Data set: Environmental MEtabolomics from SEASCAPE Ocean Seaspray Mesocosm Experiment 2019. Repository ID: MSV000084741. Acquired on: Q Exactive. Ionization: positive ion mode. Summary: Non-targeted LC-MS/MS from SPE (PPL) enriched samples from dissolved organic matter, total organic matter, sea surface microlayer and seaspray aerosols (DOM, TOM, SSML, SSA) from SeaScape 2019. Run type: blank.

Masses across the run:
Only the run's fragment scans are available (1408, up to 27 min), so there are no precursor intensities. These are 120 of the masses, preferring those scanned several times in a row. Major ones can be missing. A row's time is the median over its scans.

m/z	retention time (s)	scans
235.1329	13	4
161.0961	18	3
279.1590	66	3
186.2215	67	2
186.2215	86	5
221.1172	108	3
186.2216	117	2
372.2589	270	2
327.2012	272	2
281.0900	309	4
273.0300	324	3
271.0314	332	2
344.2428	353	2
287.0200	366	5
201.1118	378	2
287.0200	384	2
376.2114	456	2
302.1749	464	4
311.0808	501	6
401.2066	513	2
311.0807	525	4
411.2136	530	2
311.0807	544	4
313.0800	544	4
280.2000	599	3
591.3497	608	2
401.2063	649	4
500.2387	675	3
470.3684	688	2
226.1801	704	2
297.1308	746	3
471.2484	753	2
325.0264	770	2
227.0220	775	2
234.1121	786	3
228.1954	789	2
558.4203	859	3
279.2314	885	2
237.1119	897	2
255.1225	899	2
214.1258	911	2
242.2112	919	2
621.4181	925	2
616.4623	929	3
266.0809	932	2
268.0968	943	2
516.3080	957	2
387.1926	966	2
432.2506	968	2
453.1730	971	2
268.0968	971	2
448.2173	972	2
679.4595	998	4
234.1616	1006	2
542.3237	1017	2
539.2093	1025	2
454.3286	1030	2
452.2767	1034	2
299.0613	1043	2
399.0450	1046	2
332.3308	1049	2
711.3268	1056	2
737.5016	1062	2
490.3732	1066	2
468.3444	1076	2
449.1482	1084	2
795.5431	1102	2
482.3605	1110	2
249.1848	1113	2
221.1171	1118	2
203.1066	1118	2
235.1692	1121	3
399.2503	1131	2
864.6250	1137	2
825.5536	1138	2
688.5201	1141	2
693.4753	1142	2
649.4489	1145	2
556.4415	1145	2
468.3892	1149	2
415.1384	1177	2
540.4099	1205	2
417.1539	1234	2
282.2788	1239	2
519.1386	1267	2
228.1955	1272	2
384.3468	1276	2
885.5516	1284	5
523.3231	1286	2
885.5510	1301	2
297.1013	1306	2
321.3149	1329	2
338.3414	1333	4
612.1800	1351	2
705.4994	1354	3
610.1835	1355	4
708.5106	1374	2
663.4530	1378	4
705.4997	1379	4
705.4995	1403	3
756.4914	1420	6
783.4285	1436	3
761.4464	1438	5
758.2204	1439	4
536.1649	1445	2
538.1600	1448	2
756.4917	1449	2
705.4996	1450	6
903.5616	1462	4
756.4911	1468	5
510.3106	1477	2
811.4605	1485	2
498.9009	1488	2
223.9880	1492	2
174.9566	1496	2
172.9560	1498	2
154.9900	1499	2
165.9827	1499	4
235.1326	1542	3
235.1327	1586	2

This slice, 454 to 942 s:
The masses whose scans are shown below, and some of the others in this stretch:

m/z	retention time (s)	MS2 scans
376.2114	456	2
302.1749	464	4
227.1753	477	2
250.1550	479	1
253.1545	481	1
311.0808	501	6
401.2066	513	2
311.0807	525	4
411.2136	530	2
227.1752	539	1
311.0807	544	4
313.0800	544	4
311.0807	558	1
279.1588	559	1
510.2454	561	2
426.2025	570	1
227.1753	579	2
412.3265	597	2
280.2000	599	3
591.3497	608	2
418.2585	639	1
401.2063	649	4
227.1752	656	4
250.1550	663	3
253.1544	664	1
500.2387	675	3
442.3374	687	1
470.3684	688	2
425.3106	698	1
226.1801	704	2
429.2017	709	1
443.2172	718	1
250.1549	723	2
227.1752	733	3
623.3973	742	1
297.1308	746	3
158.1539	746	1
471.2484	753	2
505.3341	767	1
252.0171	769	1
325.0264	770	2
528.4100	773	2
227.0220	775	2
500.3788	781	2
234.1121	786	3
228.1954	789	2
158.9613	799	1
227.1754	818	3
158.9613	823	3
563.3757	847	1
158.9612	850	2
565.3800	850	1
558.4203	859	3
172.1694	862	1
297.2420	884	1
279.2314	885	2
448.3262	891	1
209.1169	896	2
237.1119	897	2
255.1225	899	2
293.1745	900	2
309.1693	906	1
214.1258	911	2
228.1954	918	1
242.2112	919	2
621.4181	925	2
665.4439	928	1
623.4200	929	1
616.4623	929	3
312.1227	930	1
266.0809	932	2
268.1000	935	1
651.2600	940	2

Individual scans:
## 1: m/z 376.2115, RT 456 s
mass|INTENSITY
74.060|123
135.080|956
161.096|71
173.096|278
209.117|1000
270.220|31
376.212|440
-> Likely CC(C)(c1ccc(OCC(O)CN)cc1)c1ccc(OCC(O)CO)cc1 (C21H29NO5, [M+H]+). (p = 0.82). Class: Benzene and substituted derivatives.
Candidates for C21H29NO5 [M+H]+, with the chance of each: 0.82 CC(C)(c1ccc(OCC(O)CN)cc1)c1ccc(OCC(O)CO)cc1; 0.18 none of these

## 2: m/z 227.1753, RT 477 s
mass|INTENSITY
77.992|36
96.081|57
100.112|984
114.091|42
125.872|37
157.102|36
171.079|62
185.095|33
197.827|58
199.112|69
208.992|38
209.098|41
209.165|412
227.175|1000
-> C12H23N2O2+; most likely C12H22N2O2 as [M+H]+. No structure assigned. This scan alone may not settle the call. (p = 0.78)

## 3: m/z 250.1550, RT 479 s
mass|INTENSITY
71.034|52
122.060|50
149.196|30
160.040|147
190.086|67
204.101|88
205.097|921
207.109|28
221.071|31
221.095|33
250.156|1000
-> Best ion formula, uncertain: C13H20N3O2+. (p = 0.64)

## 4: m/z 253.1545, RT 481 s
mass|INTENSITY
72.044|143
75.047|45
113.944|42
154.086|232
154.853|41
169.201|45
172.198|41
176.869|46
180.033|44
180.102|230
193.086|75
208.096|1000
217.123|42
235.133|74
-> Best ion formula, uncertain: C13H21N2O3+. Another ion of the same compound would help confirm this. (p = 0.59)

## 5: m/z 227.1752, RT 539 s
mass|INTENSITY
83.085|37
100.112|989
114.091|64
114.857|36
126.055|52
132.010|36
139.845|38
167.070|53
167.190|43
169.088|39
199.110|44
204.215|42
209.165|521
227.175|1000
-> C12H23N2O2+; most likely C12H22N2O2 as [M+H]+. No structure assigned. (p = 0.81).
Candidates for C12H22N2O2 [M+H]+, with the chance of each: 0.37 1,8-diazacyclotetradecane-2,7-dione, O=C1CCCCC(=O)NCCCCCCN1; 0.63 none of these

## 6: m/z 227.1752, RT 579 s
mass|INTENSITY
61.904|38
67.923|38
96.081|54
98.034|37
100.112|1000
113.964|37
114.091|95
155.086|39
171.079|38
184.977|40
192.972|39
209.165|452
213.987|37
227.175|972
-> Best ion formula, uncertain: C12H23N2O2+. This spectrum alone may not be enough to confirm it. (p = 0.83).
Candidates for C12H22N2O2 [M+H]+, with the chance of each: 0.30 1,8-diazacyclotetradeca-7,14-diene-7,14-diol, OC1=NCCCCCC(O)=NCCCCC1; 0.08 1,8-diazacyclotetradecane-2,7-dione, O=C1CCCCC(=O)NCCCCCCN1; 0.04 6-(3,4,5,6-tetrahydro-2H-azepin-7-ylamino)hexanoic acid, O=C(O)CCCCCNC1=NCCCCC1; 0.58 none of these

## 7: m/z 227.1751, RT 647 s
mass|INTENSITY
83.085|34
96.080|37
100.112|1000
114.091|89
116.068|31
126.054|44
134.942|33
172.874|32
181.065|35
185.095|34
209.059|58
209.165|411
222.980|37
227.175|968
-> C12H23N2O2+; most likely C12H22N2O2 as [M+H]+. No structure assigned. (p = 0.80).
Candidates for C12H22N2O2 [M+H]+, with the chance of each: 0.36 1,8-diazacyclotetradecane-2,7-dione, O=C1CCCCC(=O)NCCCCCCN1; 0.64 none of these

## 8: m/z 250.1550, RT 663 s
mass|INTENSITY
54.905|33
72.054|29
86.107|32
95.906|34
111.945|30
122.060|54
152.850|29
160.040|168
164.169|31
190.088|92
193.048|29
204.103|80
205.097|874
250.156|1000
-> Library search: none. Formula: undetermined. Precursor loses C2H7N to 205.097. Fragments with one fitting formula: 122.060 C7H8NO+.

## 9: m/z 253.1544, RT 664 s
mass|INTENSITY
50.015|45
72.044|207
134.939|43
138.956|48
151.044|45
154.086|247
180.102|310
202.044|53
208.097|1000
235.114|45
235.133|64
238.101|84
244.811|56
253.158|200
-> C13H21N2O3+; most likely C13H20N2O3 as [M+H]+. No structure assigned. (p = 0.74).
Candidates for C13H20N2O3 [M+H]+, with the chance of each: 0.06 COc1ccc(OC(=O)N(C)C)c(CN(C)C)c1; 0.04 COc1ccc(CN(C)C)c(OC(=O)N(C)C)c1; 0.90 none of these

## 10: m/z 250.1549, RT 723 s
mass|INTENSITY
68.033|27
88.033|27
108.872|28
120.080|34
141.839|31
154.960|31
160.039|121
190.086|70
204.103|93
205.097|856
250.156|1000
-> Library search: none. Tentative formulas, best first: C13H20N3O2+, score 0.34. Precursor loses C2H7N to 205.097.

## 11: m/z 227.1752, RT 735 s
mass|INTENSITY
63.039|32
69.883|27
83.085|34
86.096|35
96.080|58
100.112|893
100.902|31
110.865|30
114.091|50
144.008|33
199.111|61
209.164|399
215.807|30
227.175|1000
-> C12H23N2O2+; most likely C12H22N2O2 as [M+H]+. No structure assigned. (p = 0.81).
Candidates for C12H22N2O2 [M+H]+, with the chance of each: 0.37 1,8-diazacyclotetradecane-2,7-dione, O=C1CCCCC(=O)NCCCCCCN1; 0.63 none of these

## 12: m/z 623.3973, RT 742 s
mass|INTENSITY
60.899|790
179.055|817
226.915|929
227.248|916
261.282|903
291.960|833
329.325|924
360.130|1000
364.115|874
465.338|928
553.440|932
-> Best ion formula, uncertain: C29H60NaO12+. Another ion of the same compound would help confirm this.

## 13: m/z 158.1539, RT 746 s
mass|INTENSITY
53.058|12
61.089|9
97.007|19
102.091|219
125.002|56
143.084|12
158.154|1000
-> C9H20NO+; most likely C9H19NO as [M+H]+. No structure assigned. (p = 0.80)

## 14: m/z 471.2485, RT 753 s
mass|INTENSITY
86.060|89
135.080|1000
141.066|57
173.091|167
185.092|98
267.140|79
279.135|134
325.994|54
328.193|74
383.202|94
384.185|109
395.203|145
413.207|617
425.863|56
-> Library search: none. Formula: undetermined. Fragments with one fitting formula: 173.091 C7H13N2O3+, 141.066 C6H9N2O2+, 135.080 C9H11O+, 86.060 C4H8NO+.

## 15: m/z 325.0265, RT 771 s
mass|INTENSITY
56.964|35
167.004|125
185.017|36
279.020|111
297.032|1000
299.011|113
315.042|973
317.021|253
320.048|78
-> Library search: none. Formula: undetermined. Precursor loses CO to 297.032, CH2O2 to 279.020.

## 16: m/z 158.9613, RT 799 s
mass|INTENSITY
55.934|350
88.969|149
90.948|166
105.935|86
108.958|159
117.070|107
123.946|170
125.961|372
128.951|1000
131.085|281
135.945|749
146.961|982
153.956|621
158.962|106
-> Likely inorganic or metal-containing ion. (p = 0.80)

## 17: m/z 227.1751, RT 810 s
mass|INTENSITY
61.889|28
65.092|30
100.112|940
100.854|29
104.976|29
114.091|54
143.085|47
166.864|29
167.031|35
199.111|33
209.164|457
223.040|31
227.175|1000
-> C12H23N2O2+; most likely C12H22N2O2 as [M+H]+. No structure assigned. This scan alone may not settle the call. (p = 0.78)

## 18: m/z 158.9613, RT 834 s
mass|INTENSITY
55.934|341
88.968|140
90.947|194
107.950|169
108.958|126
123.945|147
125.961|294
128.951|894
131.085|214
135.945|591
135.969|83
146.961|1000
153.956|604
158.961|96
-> Likely salt cluster ion. (p = 0.80)

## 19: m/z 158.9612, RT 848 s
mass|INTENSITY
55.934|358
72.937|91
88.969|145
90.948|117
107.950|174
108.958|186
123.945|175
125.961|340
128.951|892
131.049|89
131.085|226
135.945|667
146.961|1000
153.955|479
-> Likely inorganic or metal-containing ion. (p = 0.80)

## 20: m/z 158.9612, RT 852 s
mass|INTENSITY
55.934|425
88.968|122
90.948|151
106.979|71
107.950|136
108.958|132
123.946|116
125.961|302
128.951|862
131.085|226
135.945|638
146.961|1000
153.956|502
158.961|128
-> Likely inorganic or metal-containing ion. (p = 0.80)

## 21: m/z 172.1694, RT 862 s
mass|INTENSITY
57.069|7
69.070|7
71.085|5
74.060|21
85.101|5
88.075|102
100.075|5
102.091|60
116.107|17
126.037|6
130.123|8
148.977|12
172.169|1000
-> Likely Decanamide, CCCCCCCCCC(N)=O (C10H21NO, [M+H]+). (p = 0.73). Class: Fatty Acyls.
Candidates for C10H21NO [M+H]+, with the chance of each: 0.73 Decanamide, CCCCCCCCCC(N)=O; 0.27 none of these

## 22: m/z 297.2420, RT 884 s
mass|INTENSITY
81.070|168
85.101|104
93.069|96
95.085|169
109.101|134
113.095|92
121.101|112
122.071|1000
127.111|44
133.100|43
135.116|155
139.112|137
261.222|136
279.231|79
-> Composition C18H33O3+; not identified further.

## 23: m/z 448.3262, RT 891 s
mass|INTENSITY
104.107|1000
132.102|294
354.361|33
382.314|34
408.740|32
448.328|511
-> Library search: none. Tentative formulas, best first: C23H46NO7+, score 0.65. Fragments with one fitting formula: 132.102 C6H14NO2+, 104.107 C5H14NO+. Possible markers: 104.107 (choline).

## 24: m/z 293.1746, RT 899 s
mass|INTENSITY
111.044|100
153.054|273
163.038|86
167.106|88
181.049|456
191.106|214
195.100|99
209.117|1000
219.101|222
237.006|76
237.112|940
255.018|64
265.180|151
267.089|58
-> C17H25O4+; most likely C17H24O4 as [M+H]+. No structure assigned. (p = 0.81)

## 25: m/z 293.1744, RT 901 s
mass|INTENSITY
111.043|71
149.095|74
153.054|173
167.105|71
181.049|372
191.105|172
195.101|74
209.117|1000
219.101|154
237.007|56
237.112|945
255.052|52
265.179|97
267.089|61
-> C17H25O4+; most likely C17H24O4 as [M+H]+. No structure assigned. (p = 0.81)

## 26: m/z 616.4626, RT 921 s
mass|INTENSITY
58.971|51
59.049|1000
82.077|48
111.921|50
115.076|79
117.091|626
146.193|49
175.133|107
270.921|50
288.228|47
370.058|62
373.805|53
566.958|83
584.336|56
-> Likely PPG (10), CC(O)COC(C)COC(C)COC(C)COC(C)COC(C)COC(C)COC(C)COC(C)COC(C)CO (C30H62O11, [M+NH4]+). (p = 0.78). Class: Organooxygen compounds.
Candidates for C30H62O11 [M+NH4]+, with the chance of each: 0.78 PPG (10), CC(O)COC(C)COC(C)COC(C)COC(C)COC(C)COC(C)COC(C)COC(C)COC(C)CO; 0.06 CC(O)COC(C)COC(C)COC(C)COC(C)COCC(C)OCC(C)OCC(C)OCC(C)OCC(C)O; 0.16 none of these

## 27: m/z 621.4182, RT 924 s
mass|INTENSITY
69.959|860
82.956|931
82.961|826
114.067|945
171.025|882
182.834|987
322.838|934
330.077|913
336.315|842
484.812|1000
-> Comes out with scan 26, and together they fit one molecule, C30H62O11, as [M+NH4]+ there and [M+Na]+ here. That would make the ion C30H62NaO11+.

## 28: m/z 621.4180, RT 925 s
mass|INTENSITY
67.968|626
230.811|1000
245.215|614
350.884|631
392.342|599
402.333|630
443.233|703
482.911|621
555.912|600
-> Elutes with scan 26, and the two masses fit one molecule, C30H62O11, as [M+NH4]+ there and [M+Na]+ here. The ion is then C30H62NaO11+.

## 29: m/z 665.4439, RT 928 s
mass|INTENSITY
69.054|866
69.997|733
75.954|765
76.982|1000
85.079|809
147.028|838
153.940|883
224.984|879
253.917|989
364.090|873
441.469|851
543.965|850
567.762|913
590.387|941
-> Best ion formula, uncertain: C32H66NaO12+. Another ion of the same compound would help confirm this.

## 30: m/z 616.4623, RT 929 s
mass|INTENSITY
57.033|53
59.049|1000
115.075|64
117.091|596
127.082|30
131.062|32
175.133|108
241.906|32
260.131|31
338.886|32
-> Likely PPG (10), CC(O)COC(C)COC(C)COC(C)COC(C)COC(C)COC(C)COC(C)COC(C)COC(C)CO (C30H62O11, [M+NH4]+). (p = 0.80).
Candidates for C30H62O11 [M+NH4]+, with the chance of each: 0.80 PPG (10), CC(O)COC(C)COC(C)COC(C)COC(C)COC(C)COC(C)COC(C)COC(C)COC(C)CO; 0.06 CC(O)COC(C)COC(C)COC(C)COC(C)COCC(C)OCC(C)OCC(C)OCC(C)OCC(C)O; 0.14 none of these

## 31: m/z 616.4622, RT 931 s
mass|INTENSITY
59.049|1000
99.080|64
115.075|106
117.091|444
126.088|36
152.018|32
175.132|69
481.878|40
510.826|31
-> Likely PPG (10), CC(O)COC(C)COC(C)COC(C)COC(C)COC(C)COC(C)COC(C)COC(C)COC(C)CO (C30H62O11, [M+NH4]+). (p = 0.79).
Candidates for C30H62O11 [M+NH4]+, with the chance of each: 0.79 PPG (10), CC(O)COC(C)COC(C)COC(C)COC(C)COC(C)COC(C)COC(C)COC(C)COC(C)CO; 0.06 CC(O)COC(C)COC(C)COC(C)COC(C)COCC(C)OCC(C)OCC(C)OCC(C)OCC(C)O; 0.15 none of these

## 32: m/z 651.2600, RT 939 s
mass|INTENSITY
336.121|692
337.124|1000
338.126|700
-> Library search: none. Tentative formulas, best first: C27H43N2O16+, score 0.13.

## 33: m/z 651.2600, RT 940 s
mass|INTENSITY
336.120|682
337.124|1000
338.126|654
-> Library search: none. Tentative formulas, best first: C27H43N2O16+, score 0.15.

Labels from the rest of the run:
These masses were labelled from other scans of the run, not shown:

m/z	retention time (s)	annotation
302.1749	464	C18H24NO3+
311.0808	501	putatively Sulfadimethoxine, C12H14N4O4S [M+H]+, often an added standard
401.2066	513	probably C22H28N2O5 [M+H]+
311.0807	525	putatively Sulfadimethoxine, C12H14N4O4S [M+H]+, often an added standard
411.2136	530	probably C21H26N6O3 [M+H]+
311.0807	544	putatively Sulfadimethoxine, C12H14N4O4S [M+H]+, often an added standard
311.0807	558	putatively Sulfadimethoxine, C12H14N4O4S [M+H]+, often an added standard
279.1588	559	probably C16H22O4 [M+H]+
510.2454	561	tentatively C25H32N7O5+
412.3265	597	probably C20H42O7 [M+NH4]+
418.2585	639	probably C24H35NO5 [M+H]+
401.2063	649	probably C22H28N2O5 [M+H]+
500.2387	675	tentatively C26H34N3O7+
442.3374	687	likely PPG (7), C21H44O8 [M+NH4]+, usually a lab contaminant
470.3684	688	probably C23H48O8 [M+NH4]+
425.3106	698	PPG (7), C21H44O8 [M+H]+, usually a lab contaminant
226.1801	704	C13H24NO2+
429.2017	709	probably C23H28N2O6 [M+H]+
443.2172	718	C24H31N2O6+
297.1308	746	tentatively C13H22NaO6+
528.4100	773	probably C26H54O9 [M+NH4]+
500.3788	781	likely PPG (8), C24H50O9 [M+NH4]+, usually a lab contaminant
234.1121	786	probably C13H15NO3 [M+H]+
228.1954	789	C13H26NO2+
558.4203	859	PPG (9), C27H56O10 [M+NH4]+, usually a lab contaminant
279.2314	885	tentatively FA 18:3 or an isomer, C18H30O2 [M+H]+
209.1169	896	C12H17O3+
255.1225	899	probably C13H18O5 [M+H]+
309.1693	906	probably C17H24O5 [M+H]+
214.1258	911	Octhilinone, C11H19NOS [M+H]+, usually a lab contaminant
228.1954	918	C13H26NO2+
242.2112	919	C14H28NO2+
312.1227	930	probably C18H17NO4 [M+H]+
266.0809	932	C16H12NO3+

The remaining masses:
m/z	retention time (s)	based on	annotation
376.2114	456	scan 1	likely CC(C)(c1ccc(OCC(O)CN)cc1)c1ccc(OCC(O)CO)cc1, C21H29NO5 [M+H]+, usually a lab contaminant
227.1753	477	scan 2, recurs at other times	probably C12H22N2O2 [M+H]+ (perhaps background, or a peak's tail)
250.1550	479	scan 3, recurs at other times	tentatively C13H20N3O2+ (perhaps background, or a peak's tail)
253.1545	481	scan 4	tentatively C13H21N2O3+
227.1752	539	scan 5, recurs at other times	probably C12H22N2O2 [M+H]+ (perhaps background, or a peak's tail)
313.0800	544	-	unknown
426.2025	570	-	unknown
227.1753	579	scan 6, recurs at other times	tentatively C12H23N2O2+ (perhaps background, or a peak's tail)
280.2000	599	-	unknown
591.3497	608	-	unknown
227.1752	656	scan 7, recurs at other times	probably C12H22N2O2 [M+H]+ (perhaps background, or a peak's tail)
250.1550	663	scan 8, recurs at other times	unknown (perhaps background, or a peak's tail)
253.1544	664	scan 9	probably C13H20N2O3 [M+H]+
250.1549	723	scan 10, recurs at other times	unknown (perhaps background, or a peak's tail)
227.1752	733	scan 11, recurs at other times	probably C12H22N2O2 [M+H]+ (perhaps background, or a peak's tail)
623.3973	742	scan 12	tentatively C29H60NaO12+
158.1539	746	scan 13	probably C9H19NO [M+H]+
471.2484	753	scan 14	unknown
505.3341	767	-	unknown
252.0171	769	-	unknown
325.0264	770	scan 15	unknown
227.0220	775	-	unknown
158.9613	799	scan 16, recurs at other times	probably an inorganic or metal-containing ion (perhaps background, or a peak's tail)
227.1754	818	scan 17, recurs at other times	probably C12H22N2O2 [M+H]+ (perhaps background, or a peak's tail)
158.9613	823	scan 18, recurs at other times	probably a salt cluster ion (perhaps background, or a peak's tail)
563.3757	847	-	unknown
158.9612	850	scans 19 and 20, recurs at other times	probably an inorganic or metal-containing ion (perhaps background, or a peak's tail)
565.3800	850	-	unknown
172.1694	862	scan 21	likely Decanamide, C10H21NO [M+H]+
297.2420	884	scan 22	probably C18H33O3+
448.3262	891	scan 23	unknown
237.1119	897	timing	probably [M+H-H2O]+ of the molecule that gives 255.1225 (C13H18O5)
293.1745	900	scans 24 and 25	probably C17H24O4 [M+H]+
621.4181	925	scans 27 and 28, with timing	probably [M+Na]+ of the molecule that gives 616.4623 (likely PPG (10)), usually a lab contaminant
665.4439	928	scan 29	tentatively C32H66NaO12+
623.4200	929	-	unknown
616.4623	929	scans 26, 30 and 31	likely PPG (10), C30H62O11 [M+NH4]+, usually a lab contaminant
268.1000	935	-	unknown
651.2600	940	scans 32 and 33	unknown

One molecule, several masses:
- At 899 s, 2 masses probably come from one molecule, C13H18O5: 255.1225 [M+H]+ and 237.1119 [M+H-H2O]+.
- At 929 s, 2 masses probably come from one molecule, likely PPG (10) (C30H62O11), usually a lab contaminant: 616.4623 [M+NH4]+ and 621.4181 [M+Na]+.